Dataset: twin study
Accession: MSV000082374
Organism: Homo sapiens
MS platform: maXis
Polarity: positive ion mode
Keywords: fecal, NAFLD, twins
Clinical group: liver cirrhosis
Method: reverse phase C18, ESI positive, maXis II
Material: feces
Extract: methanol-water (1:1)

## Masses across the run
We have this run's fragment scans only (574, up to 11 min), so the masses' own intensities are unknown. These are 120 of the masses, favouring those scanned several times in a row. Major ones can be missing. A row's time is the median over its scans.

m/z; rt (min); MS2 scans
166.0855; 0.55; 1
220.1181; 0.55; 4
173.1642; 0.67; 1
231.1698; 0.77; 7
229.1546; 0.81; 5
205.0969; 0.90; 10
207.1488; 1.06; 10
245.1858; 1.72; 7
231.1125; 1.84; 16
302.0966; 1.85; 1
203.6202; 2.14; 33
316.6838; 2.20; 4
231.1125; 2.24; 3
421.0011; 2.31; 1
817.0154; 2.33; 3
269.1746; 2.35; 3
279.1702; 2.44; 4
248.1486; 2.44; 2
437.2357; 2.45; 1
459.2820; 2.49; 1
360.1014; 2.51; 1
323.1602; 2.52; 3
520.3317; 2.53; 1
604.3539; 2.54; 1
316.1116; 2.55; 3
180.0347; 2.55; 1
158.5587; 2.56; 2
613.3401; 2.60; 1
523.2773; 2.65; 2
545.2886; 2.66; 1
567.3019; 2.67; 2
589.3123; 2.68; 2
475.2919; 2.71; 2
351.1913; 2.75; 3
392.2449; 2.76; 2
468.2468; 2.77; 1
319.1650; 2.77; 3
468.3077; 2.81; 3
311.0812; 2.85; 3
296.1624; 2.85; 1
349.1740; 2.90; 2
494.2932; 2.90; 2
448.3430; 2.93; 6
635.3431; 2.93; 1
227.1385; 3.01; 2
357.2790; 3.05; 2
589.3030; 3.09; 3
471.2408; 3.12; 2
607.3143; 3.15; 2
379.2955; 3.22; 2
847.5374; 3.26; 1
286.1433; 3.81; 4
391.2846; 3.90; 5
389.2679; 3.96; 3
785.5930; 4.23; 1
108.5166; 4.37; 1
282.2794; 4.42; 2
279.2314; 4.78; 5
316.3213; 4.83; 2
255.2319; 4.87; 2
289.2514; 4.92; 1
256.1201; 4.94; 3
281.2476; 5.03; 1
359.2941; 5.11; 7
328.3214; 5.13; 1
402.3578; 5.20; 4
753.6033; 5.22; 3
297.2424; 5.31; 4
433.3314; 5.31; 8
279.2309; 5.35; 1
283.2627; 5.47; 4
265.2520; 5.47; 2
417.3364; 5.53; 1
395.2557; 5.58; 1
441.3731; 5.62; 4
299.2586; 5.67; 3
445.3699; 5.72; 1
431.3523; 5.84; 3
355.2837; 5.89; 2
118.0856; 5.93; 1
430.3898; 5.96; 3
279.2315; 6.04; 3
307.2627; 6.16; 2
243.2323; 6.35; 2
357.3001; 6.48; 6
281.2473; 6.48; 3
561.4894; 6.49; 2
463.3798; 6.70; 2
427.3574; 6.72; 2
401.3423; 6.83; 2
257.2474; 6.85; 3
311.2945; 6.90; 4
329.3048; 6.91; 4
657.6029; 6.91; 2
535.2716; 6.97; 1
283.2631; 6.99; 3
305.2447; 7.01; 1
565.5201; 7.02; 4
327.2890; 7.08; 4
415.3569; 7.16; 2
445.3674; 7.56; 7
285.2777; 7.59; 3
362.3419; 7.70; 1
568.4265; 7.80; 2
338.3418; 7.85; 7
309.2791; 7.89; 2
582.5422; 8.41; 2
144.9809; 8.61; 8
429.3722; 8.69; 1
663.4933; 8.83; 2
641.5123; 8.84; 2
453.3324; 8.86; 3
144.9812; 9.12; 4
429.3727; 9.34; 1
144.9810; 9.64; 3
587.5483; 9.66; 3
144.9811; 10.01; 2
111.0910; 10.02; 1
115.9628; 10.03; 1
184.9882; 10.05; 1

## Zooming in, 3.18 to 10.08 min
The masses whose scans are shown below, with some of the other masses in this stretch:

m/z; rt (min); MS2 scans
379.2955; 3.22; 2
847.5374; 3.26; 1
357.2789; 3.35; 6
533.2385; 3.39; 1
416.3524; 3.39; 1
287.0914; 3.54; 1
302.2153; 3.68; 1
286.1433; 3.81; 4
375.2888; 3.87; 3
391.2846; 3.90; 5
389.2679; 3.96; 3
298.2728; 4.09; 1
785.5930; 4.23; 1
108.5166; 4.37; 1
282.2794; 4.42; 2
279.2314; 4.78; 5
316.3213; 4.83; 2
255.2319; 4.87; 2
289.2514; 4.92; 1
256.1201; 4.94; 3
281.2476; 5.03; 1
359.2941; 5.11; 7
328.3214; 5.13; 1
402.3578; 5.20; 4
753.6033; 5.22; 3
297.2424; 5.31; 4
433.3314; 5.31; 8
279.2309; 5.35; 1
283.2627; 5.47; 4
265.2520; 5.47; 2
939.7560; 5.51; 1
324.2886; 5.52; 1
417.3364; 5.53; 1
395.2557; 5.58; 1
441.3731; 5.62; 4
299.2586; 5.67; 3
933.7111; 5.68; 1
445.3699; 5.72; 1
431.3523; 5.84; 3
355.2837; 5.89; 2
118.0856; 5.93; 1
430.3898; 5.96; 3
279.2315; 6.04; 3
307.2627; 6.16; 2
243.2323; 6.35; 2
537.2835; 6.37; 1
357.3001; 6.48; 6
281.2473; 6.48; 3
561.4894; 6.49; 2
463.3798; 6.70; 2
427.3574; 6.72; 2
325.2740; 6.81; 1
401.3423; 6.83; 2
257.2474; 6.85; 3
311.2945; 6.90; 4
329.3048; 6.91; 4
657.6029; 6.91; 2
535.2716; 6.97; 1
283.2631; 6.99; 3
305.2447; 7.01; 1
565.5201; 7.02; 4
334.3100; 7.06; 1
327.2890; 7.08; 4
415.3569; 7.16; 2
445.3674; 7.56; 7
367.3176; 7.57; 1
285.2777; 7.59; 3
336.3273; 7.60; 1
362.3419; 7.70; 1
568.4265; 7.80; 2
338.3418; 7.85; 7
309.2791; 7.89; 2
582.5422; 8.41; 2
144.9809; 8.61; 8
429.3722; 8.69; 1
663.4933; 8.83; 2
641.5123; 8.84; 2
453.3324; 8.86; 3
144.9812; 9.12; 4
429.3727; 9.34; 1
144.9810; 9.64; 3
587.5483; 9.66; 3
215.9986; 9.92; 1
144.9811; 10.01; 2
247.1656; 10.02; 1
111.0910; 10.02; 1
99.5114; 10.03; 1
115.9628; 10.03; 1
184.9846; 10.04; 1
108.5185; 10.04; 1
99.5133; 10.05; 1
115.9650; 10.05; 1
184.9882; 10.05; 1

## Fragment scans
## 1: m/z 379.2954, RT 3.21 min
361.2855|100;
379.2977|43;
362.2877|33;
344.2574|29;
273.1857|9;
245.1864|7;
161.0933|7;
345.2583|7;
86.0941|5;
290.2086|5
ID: Ion formula probably C22H39N2O3+. A better scan would help confirm this.
Peak assignments: 379.2977 = C22H39N2O3+ (precursor); 361.2855 = C22H37N2O2+ loss of H2O; 344.2574 = C22H34NO2+ loss of H2O + NH3; 290.2086 = C18H28NO2+ loss of C4H11NO; 245.1864 = C12H25N2O3+

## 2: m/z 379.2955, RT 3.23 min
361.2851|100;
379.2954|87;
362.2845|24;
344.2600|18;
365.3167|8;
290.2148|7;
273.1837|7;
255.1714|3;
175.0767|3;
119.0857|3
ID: Ion formula probably C22H39N2O3+. A better scan would help confirm this.
Peak assignments: 379.2954 = C22H39N2O3+ (precursor); 361.2851 = C22H37N2O2+ loss of H2O

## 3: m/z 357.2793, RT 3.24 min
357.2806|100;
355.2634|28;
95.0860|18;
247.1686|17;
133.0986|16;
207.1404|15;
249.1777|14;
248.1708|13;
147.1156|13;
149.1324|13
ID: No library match. Tentative formulas, best first: C24H37O2+ 0.36. Small ions: 149.1324 C11H17+, 147.1156 C11H15+, 95.0860 C7H11+.

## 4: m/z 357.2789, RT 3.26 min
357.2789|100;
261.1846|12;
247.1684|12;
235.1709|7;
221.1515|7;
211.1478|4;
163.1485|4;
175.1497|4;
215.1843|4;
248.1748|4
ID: [M+H-2H2O]+ of C24H40O4; probably Isodeoxycholic acid, CC(CCC(=O)O)C1CCC2C3C(O)CC4CCCCC4(C)C3CC(O)C12C or a near isomer.
Chance of each structure for C24H40O4 [M+H-2H2O]+: Isodeoxycholic acid, CC(CCC(=O)O)C1CCC2C3C(O)CC4CCCCC4(C)C3CC(O)C12C: 0.28; Deoxycholic acid, CC(CCC(=O)O)C1CCC2C3CCC4CC(O)CCC4(C)C3CC(O)C12C: 0.10; CC(CCC(=O)O)C1CCC2C3CCC4CC(O)CCC4(C)C3C(O)CC12C: 0.09; 11beta,12beta-Dihydroxy-5beta-cholan-24-oic Acid, CC(CCC(=O)O)C1CCC2C3CCC4CCCCC4(C)C3C(O)C(O)C12C: 0.07; not listed: 0.46
Peak assignments: 357.2789 = C24H37O2+ (precursor); 261.1846 = C17H25O2+ loss of C7H12; 248.1748 = C16H24O2+•; 247.1684 = C16H23O2+; 221.1515 = C14H21O2+; 211.1478 = C16H19+

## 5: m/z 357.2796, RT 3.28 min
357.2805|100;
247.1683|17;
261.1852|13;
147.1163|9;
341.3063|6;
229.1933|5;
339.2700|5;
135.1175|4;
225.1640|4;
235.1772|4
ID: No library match. Tentative formulas, best first: C24H37O2+ 0.82. Under C24H37O2+: assigned product ions: 261.1852 C17H25O2+, 247.1683 C16H23O2+, 229.1933 C17H25+, 225.1640 C17H21+, 147.1163 C11H15+.

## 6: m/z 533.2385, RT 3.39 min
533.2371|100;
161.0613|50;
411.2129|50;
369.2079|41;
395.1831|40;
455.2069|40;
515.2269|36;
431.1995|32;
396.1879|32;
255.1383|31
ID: Ion formula probably C29H33N4O6+.
Peak assignments: 533.2371 = C29H33N4O6+ (precursor); 515.2269 = C29H31N4O5+ loss of H2O; 455.2069 = C27H27N4O3+ loss of C2H6O3; 411.2129 = C25H31O5+; 396.1879 = C22H26N3O4+; 255.1383 = C17H19O2+

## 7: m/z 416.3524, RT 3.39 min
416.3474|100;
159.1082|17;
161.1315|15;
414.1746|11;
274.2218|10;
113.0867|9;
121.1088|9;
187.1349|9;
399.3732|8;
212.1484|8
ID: Ion formula C27H46NO2+; adduct and structure open.

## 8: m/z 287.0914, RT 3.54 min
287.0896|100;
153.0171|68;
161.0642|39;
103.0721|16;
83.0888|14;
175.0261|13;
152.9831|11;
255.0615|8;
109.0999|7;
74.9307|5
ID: Tentatively isosakuranetin, COc1ccc(C2CC(=O)c3c(O)cc(O)cc3O2)cc1 or a related isomer (C16H14O5, [M+H]+).

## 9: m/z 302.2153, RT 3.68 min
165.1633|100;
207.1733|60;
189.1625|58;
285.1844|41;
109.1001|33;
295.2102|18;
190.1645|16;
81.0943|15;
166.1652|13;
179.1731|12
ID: Ion formula C16H32NO2S+; adduct and structure open. A better scan would help confirm this.
Peak assignments: 207.1733 = C14H23O+; 189.1625 = C14H21+; 165.1633 = C12H21+; 109.1001 = C8H13+

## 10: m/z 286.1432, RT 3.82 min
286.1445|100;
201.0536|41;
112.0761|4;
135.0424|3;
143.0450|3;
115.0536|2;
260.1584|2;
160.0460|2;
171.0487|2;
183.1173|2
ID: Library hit: Piperine; C17H19NO3; [M+H]+; O=C(C=CC=Cc1ccc2c(c1)OCO2)N1CCCCC1.
Peak assignments: 286.1445 = C17H20NO3+ (precursor); 201.0536 = C12H9O3+ loss of C5H11N; 135.0424 = C8H7O2+; 115.0536 = C9H7+; 112.0761 = C6H10NO+

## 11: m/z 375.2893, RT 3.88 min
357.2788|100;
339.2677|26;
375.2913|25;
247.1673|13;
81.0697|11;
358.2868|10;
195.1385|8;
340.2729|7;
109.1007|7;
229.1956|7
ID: Ion formula C24H39O3+; adduct and structure open.
Peak assignments: 375.2913 = C24H39O3+ (precursor); 358.2868 = C24H38O2+•; 357.2788 = C24H37O2+ loss of H2O; 339.2677 = C24H35O+ loss of 2 H2O; 247.1673 = C16H23O2+; 109.1007 = C8H13+; 81.0697 = C6H9+

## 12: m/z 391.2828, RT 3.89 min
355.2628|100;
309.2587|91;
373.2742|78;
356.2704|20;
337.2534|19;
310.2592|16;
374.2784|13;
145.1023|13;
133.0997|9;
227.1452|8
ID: [M+H]+ of C24H38O4; best candidate, uncertain: 12-Ketolithocholic acid, CC(CCC(=O)O)C1CCC2C3CCC4CC(O)CCC4(C)C3CC(=O)C12C.
Chance of each structure for C24H38O4 [M+H]+: 12-Ketolithocholic acid, CC(CCC(=O)O)C1CCC2C3CCC4CC(O)CCC4(C)C3CC(=O)C12C: 0.58; CC(CCC(=O)O)C1CCC2C3CCC4CCCCC4(C)C3C(=O)C(O)C12C: 0.07; 3beta-Hydroxy-11-oxo-5beta-cholan-24-oic Acid, CC(CCC(=O)O)C1CCC2C3CCC4CC(O)CCC4(C)C3C(=O)CC12C: 0.04; 3a,7k-chenodeoxy-cholic-acid, CC(CCC(=O)O)C1CCC2C3C(=O)CC4CC(O)CCC4(C)C3CCC12C: 0.04; 7beta-Hydroxy-12-oxo-5beta-cholan-24-oic Acid, CC(CCC(=O)O)C1CCC2C3C(O)CC4CCCCC4(C)C3CC(=O)C12C: 0.04; not listed: 0.23
Peak assignments: 373.2742 = C24H37O3+ loss of H2O; 356.2704 = C24H36O2+•; 355.2628 = C24H35O2+ loss of 2 H2O; 133.0997 = C10H13+

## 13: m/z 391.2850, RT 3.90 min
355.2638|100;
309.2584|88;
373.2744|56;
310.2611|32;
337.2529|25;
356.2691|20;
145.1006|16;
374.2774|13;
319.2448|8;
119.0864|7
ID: 12-Ketolithocholic acid, C24H38O4, [M+H]+, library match (level 2). SMILES CC12CCC(O)CC1CCC1C2CC(=O)C2(C)C(C(C)CCC(=O)O)CCC12.
Peak assignments: 373.2744 = C24H37O3+ loss of H2O; 355.2638 = C24H35O2+ loss of 2 H2O; 337.2529 = C24H33O+ loss of 3 H2O; 145.1006 = C11H13+

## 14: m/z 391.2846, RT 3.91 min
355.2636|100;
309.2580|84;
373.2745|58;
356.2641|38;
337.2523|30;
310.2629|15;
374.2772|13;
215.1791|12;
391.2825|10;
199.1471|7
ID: 12-Ketolithocholic acid, C24H38O4, [M+H]+, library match (level 2). SMILES CC12C(=O)CC3C(CCC4CC(O)CCC43C)C1CCC2C(C)CCC(=O)O.
Peak assignments: 391.2825 = C24H39O4+ (precursor); 355.2636 = C24H35O2+ loss of 2 H2O; 337.2523 = C24H33O+ loss of 3 H2O; 309.2580 = C23H33+; 215.1791 = C16H23+; 199.1471 = C15H19+

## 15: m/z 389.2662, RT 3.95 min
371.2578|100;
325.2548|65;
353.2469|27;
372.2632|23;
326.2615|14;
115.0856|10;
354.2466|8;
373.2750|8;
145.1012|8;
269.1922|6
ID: C24H37O4+; most likely C24H36O4 as [M+H]+. No structure assigned. A better scan would help confirm this.
Peak assignments: 371.2578 = C24H35O3+ loss of H2O; 353.2469 = C24H33O2+ loss of 2 H2O; 145.1012 = C11H13+

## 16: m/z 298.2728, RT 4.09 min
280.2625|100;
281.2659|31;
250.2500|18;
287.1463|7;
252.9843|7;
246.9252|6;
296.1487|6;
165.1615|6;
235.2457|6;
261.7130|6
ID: C18H36NO2+; most likely C18H35NO2 as [M+H]+. No structure assigned.
Peak assignments: 280.2625 = C18H34NO+ loss of H2O

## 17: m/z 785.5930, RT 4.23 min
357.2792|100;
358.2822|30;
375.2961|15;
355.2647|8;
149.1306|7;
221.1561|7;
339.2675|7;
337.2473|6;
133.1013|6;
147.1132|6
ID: Ion formula C48H81O8+; adduct and structure open. A better scan would help confirm this.
Peak assignments: 357.2792 = C24H37O2+; 339.2675 = C24H35O+; 133.1013 = C10H13+

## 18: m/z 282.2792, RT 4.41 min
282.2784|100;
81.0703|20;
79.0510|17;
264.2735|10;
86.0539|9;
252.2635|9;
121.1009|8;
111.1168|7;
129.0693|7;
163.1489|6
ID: C18H36NO+; most likely C18H35NO as [M+H]+. No structure assigned.

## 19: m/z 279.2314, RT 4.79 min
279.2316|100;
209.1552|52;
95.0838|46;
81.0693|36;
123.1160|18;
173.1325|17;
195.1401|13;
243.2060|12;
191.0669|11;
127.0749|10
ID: Ion formula C18H31O2+; adduct and structure open.

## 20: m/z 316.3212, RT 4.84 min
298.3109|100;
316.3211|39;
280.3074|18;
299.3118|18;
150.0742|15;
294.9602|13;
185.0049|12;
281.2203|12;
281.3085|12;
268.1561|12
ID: Ion formula probably C19H42NO2+.

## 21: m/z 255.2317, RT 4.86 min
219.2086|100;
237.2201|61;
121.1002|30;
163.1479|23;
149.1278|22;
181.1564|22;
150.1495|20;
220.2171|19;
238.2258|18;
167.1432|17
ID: Ion formula C16H31O2+; adduct and structure open.

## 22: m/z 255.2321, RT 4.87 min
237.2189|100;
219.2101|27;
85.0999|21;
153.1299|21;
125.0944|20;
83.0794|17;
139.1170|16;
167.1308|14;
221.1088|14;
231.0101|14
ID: Ion formula C16H31O2+; adduct and structure open.
Peak assignments: 237.2189 = C16H29O+ loss of H2O; 219.2101 = C16H27+ loss of 2 H2O; 85.0999 = C6H13+

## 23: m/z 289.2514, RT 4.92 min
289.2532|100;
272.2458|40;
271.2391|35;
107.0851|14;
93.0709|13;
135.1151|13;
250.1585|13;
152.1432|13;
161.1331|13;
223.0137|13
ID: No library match. No confident formula. Precursor loses H2O to 271.2391. Small ions: 107.0851 C8H11+.

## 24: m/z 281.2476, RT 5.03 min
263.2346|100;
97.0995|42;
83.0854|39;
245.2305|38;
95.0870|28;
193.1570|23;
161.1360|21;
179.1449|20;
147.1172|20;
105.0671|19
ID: Ion formula C18H33O2+; adduct and structure open.

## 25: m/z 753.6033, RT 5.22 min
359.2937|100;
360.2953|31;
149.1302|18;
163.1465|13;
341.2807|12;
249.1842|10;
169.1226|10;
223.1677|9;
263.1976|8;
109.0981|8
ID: Ion formula C48H81O6+; adduct and structure open. Class: Steroids and steroid derivatives.
Peak assignments: 359.2937 = C24H39O2+; 341.2807 = C24H37O+; 263.1976 = C17H27O2+; 249.1842 = C16H25O2+; 223.1677 = C14H23O2+; 169.1226 = C10H17O2+; 163.1465 = C12H19+

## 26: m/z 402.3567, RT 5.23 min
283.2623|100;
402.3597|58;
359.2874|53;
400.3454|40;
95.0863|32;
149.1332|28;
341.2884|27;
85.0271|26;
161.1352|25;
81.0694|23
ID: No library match. No confident formula. Small ions: 81.0694 C6H9+.

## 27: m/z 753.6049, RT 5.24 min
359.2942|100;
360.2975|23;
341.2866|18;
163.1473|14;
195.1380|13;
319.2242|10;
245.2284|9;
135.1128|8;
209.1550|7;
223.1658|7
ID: Ion formula C48H81O6+; adduct and structure open.
Peak assignments: 359.2942 = C24H39O2+; 319.2242 = C20H31O3+; 195.1380 = C12H19O2+; 163.1473 = C12H19+

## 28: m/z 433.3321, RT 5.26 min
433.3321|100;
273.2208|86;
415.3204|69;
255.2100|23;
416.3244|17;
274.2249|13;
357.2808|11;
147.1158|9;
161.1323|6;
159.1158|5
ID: Ion formula C27H45O4+; adduct and structure open.
Peak assignments: 433.3321 = C27H45O4+ (precursor); 415.3204 = C27H43O3+ loss of H2O; 273.2208 = C19H29O+; 255.2100 = C19H27+; 161.1323 = C12H17+; 159.1158 = C12H15+; 147.1158 = C11H15+

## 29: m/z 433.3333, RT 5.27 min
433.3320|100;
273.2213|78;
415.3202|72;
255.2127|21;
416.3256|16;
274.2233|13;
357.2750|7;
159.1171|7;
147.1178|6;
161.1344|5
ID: C27H45O4+; most likely C27H44O4 as [M+H]+. No structure assigned.
Peak assignments: 433.3320 = C27H45O4+ (precursor); 415.3202 = C27H43O3+ loss of H2O; 357.2750 = C24H37O2+ loss of C3H8O2; 273.2213 = C19H29O+; 159.1171 = C12H15+

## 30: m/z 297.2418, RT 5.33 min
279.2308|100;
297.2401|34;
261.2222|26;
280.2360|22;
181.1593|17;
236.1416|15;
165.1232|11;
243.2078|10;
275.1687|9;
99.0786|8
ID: C18H33O3+; most likely C18H32O3 as [M+H]+. No structure assigned. A better scan would help confirm this.
Peak assignments: 297.2401 = C18H33O3+ (precursor); 279.2308 = C18H31O2+ loss of H2O

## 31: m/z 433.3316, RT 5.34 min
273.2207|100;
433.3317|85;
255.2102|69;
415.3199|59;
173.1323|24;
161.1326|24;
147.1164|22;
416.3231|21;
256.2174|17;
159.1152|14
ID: C27H45O4+; most likely C27H44O4 as [M+H]+. No structure assigned.
Peak assignments: 433.3317 = C27H45O4+ (precursor); 415.3199 = C27H43O3+ loss of H2O; 273.2207 = C19H29O+; 256.2174 = C19H28+•; 255.2102 = C19H27+; 173.1323 = C13H17+; 161.1326 = C12H17+; 159.1152 = C12H15+; 147.1164 = C11H15+

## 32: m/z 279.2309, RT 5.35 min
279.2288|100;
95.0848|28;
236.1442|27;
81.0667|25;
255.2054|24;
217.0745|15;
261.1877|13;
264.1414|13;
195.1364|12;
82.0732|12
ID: Ion formula probably C18H31O2+. Some main peaks are unassigned, so the spectrum may be mixed.

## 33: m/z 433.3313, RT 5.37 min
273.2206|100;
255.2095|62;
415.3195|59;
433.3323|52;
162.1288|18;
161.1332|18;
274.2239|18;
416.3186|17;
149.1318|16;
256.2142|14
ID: Ion formula C27H45O4+; adduct and structure open.
Chance of each structure for C27H44O4 [M+H]+: CC1COC(C2(O)OC3CC4C5CCC6CC(O)CCC6(C)C5CCC4(C)C3C2C)C1: 0.19; CC1COC2(OC3CC4C5CCC6CC(O)CCC6(C)C5CCC4(C)C3C2C)C1CO: 0.11; CC1COC2(OC3CC4C5CCC6CC(O)CCC6(C)C5CCC4(C)C3C2C)C(O)C1: 0.10; Barbourgenin, CC1C2C(CC3C4CCC5CC(O)CCC5(C)C4CCC32C)OC12CCC(CO)CO2: 0.04; not listed: 0.56
Peak assignments: 433.3323 = C27H45O4+ (precursor); 415.3195 = C27H43O3+ loss of H2O; 273.2206 = C19H29O+; 255.2095 = C19H27+; 149.1318 = C11H17+

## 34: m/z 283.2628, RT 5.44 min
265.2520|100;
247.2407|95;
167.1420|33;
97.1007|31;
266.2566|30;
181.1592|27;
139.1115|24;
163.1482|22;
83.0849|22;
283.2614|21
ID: Ion formula C18H35O2+; adduct and structure open.
Peak assignments: 283.2614 = C18H35O2+ (precursor); 265.2520 = C18H33O+ loss of H2O; 247.2407 = C18H31+ loss of 2 H2O; 167.1420 = C11H19O+; 139.1115 = C9H15O+; 97.1007 = C7H13+; 83.0849 = C6H11+

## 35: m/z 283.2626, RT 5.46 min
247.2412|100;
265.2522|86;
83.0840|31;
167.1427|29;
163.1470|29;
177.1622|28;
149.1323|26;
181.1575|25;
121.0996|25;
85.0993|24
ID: Ion formula C18H35O2+; adduct and structure open.
Peak assignments: 265.2522 = C18H33O+ loss of H2O; 247.2412 = C18H31+ loss of 2 H2O; 181.1575 = C12H21O+; 167.1427 = C11H19O+; 149.1323 = C11H17+; 121.0996 = C9H13+

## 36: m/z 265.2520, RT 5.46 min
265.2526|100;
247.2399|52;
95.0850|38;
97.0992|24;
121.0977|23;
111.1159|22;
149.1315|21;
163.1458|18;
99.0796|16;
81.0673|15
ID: Ion formula C18H33O+; adduct and structure open. A better scan would help confirm this.
Peak assignments: 265.2526 = C18H33O+ (precursor); 247.2399 = C18H31+ loss of H2O; 149.1315 = C11H17+; 111.1159 = C8H15+; 99.0796 = C6H11O+; 95.0850 = C7H11+

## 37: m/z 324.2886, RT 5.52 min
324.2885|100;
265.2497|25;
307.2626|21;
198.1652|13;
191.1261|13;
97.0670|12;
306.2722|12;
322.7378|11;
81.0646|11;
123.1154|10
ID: Ion formula C20H38NO2+; adduct and structure open.

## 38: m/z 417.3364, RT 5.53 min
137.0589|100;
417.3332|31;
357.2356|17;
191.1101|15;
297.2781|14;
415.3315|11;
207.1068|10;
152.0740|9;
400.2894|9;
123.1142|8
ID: Ion formula probably C27H45O3+.
Peak assignments: 297.2781 = C19H37O2+; 137.0589 = C8H9O2+

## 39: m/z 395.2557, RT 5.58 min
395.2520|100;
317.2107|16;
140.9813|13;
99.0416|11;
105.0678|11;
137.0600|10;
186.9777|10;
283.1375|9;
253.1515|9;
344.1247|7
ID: Ion formula C24H36NaO3+; adduct and structure open. Another ion of the same compound would help confirm this.

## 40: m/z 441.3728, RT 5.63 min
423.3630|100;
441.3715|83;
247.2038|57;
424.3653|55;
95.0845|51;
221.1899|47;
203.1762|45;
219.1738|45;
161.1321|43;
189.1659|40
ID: Ion formula C30H49O2+; adduct and structure open.
Peak assignments: 441.3715 = C30H49O2+ (precursor); 424.3653 = C30H48O+•; 247.2038 = C17H27O+; 221.1899 = C15H25O+; 219.1738 = C15H23O+; 161.1321 = C12H17+; 95.0845 = C7H11+

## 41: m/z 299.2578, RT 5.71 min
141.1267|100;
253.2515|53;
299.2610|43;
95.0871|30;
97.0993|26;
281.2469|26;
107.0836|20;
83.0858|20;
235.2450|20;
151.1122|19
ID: Ion formula C18H35O3+; adduct and structure open. A better scan would help confirm this.
Peak assignments: 281.2469 = C18H33O2+ loss of H2O; 253.2515 = C17H33O+ loss of CH2O2; 141.1267 = C9H17O+; 83.0858 = C6H11+

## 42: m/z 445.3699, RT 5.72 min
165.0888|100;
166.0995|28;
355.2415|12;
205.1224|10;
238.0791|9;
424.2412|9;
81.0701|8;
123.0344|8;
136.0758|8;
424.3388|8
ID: Ion formula C29H49O3+; adduct and structure open. A better scan would help confirm this. Some main peaks are unassigned, so the spectrum may be mixed.

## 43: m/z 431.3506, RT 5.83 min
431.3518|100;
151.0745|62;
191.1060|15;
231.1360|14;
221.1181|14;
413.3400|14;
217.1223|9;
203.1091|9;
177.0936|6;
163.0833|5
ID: Ion formula probably C28H47O3+.
Chance of each structure for C28H46O3 [M+H]+: Cc1c(O)cc2c(c1C)OC(C)(CCCC(C)CCCC(C)CCCC(C)C)CC2=O: 0.08; Cc1cc(O)c(C=O)c2c1OC(C)(CCCC(C)CCCC(C)CCCC(C)C)CC2: 0.05; Cc1c(O)cc2c(c1C=O)OC(C)(CCCC(C)CCCC(C)CCCC(C)C)CC2: 0.05; Cc1c(O)cc2c(c1C)OC(C)(C(=O)CCC(C)CCCC(C)CCCC(C)C)CC2 (in silico): 0.03; not listed: 0.79
Peak assignments: 431.3518 = C28H47O3+ (precursor); 413.3400 = C28H45O2+ loss of H2O; 231.1360 = C15H19O2+; 217.1223 = C14H17O2+; 191.1060 = C12H15O2+; 151.0745 = C9H11O2+

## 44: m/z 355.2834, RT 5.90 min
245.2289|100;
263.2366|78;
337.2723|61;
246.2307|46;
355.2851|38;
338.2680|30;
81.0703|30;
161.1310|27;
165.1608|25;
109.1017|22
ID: Ion formula C21H39O4+; adduct and structure open. Some main peaks are unassigned, so the spectrum may be mixed.

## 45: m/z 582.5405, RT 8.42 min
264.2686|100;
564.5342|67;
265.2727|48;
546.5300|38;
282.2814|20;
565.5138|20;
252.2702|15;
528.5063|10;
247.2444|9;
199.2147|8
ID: C36H72NO4+; most likely C36H71NO4 as [M+H]+. No structure assigned. Class: Sphingolipids. A better scan would help confirm this.
Peak assignments: 565.5138 = C36H69O4+ loss of NH3; 564.5342 = C36H70NO3+ loss of H2O; 264.2686 = C18H34N+

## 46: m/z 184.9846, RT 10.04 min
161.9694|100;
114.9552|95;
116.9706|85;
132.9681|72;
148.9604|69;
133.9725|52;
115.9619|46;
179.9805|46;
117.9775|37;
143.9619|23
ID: Reads as inorganic or metal-containing ion.

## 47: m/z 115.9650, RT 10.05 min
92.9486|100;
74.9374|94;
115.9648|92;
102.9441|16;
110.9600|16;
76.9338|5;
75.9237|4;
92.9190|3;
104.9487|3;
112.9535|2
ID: Reads as inorganic or metal-containing ion.

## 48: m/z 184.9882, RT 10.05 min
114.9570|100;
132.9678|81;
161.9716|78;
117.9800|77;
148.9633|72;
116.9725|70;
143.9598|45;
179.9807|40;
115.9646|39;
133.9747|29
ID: Reads as inorganic or metal-containing ion.

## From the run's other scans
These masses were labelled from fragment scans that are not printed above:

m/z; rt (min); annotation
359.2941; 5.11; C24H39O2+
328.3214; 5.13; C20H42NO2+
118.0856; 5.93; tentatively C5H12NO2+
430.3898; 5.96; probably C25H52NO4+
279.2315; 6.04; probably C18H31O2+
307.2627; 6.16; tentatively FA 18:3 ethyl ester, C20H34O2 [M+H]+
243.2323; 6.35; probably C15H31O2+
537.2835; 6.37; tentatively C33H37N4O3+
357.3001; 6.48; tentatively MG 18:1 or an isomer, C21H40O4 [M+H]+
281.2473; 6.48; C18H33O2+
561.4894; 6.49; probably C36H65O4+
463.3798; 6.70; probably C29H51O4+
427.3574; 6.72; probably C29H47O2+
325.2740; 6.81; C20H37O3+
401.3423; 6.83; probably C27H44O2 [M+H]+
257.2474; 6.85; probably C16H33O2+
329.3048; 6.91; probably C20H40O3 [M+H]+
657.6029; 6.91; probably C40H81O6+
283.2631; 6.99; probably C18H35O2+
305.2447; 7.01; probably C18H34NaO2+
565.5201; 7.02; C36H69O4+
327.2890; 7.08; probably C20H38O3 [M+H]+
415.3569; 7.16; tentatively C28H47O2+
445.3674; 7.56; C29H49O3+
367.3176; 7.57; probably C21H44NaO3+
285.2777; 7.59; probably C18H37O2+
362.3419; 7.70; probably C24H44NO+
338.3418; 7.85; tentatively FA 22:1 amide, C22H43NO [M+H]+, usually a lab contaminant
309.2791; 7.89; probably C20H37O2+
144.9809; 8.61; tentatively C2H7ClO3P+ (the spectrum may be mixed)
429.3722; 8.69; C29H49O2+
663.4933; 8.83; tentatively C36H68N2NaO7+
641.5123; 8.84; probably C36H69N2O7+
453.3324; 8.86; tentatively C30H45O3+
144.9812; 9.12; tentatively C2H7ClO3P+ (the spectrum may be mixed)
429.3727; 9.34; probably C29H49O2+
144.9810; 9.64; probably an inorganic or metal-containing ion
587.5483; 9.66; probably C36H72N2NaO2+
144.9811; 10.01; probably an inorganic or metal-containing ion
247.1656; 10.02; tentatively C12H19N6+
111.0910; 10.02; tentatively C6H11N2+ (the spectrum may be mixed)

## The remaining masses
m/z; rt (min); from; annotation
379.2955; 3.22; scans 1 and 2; tentatively C22H39N2O3+
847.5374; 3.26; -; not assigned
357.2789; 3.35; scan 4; likely Isodeoxycholic acid or an isomer, C24H40O4 [M+H-2H2O]+
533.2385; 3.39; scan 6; tentatively C29H33N4O6+
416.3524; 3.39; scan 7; probably C27H46NO2+
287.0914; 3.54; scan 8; tentatively isosakuranetin or an isomer, C16H14O5 [M+H]+
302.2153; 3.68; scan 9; probably C16H32NO2S+
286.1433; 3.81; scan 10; putatively Piperine, C17H19NO3 [M+H]+
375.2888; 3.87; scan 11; C24H39O3+
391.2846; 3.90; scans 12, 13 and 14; putatively 12-Ketolithocholic acid, C24H38O4 [M+H]+
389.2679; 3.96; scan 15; probably C24H36O4 [M+H]+
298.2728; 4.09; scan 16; probably C18H35NO2 [M+H]+
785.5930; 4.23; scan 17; probably C48H81O8+
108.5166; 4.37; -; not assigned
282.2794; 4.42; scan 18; probably C18H35NO [M+H]+
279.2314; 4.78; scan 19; probably C18H31O2+
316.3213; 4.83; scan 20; tentatively C19H42NO2+
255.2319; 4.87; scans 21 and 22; probably C16H31O2+
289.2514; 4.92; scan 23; not assigned
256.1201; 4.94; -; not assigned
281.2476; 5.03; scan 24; probably C18H33O2+
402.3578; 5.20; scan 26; not assigned
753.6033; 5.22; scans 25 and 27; C48H81O6+
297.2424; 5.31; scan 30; probably C18H32O3 [M+H]+
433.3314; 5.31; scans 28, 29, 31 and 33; probably C27H44O4 [M+H]+
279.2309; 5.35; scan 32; tentatively C18H31O2+ (the spectrum may be mixed)
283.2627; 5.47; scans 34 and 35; C18H35O2+
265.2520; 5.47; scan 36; probably C18H33O+
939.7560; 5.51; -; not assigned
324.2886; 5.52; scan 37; probably C20H38NO2+
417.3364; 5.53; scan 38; tentatively C27H45O3+
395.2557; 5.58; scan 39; probably C24H36NaO3+
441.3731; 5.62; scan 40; C30H49O2+
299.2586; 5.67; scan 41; probably C18H35O3+
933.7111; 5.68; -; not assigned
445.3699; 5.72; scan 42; probably C29H49O3+ (the spectrum may be mixed)
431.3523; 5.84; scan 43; tentatively C28H47O3+
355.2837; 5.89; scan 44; probably C21H39O4+ (the spectrum may be mixed)
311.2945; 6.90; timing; probably [M+H-H2O]+ of the molecule that gives 329.3048 (C20H40O3)
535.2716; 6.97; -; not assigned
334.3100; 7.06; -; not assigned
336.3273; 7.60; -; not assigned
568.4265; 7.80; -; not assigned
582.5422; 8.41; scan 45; probably C36H71NO4 [M+H]+
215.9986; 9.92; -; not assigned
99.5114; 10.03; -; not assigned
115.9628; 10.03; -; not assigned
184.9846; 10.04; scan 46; probably an inorganic or metal-containing ion
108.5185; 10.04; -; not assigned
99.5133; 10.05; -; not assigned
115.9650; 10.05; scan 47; probably an inorganic or metal-containing ion
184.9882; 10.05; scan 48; probably an inorganic or metal-containing ion

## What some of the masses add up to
- At 6.91 min, 2 masses probably come from one molecule, C20H40O3: 329.3048 [M+H]+ and 311.2945 [M+H-H2O]+.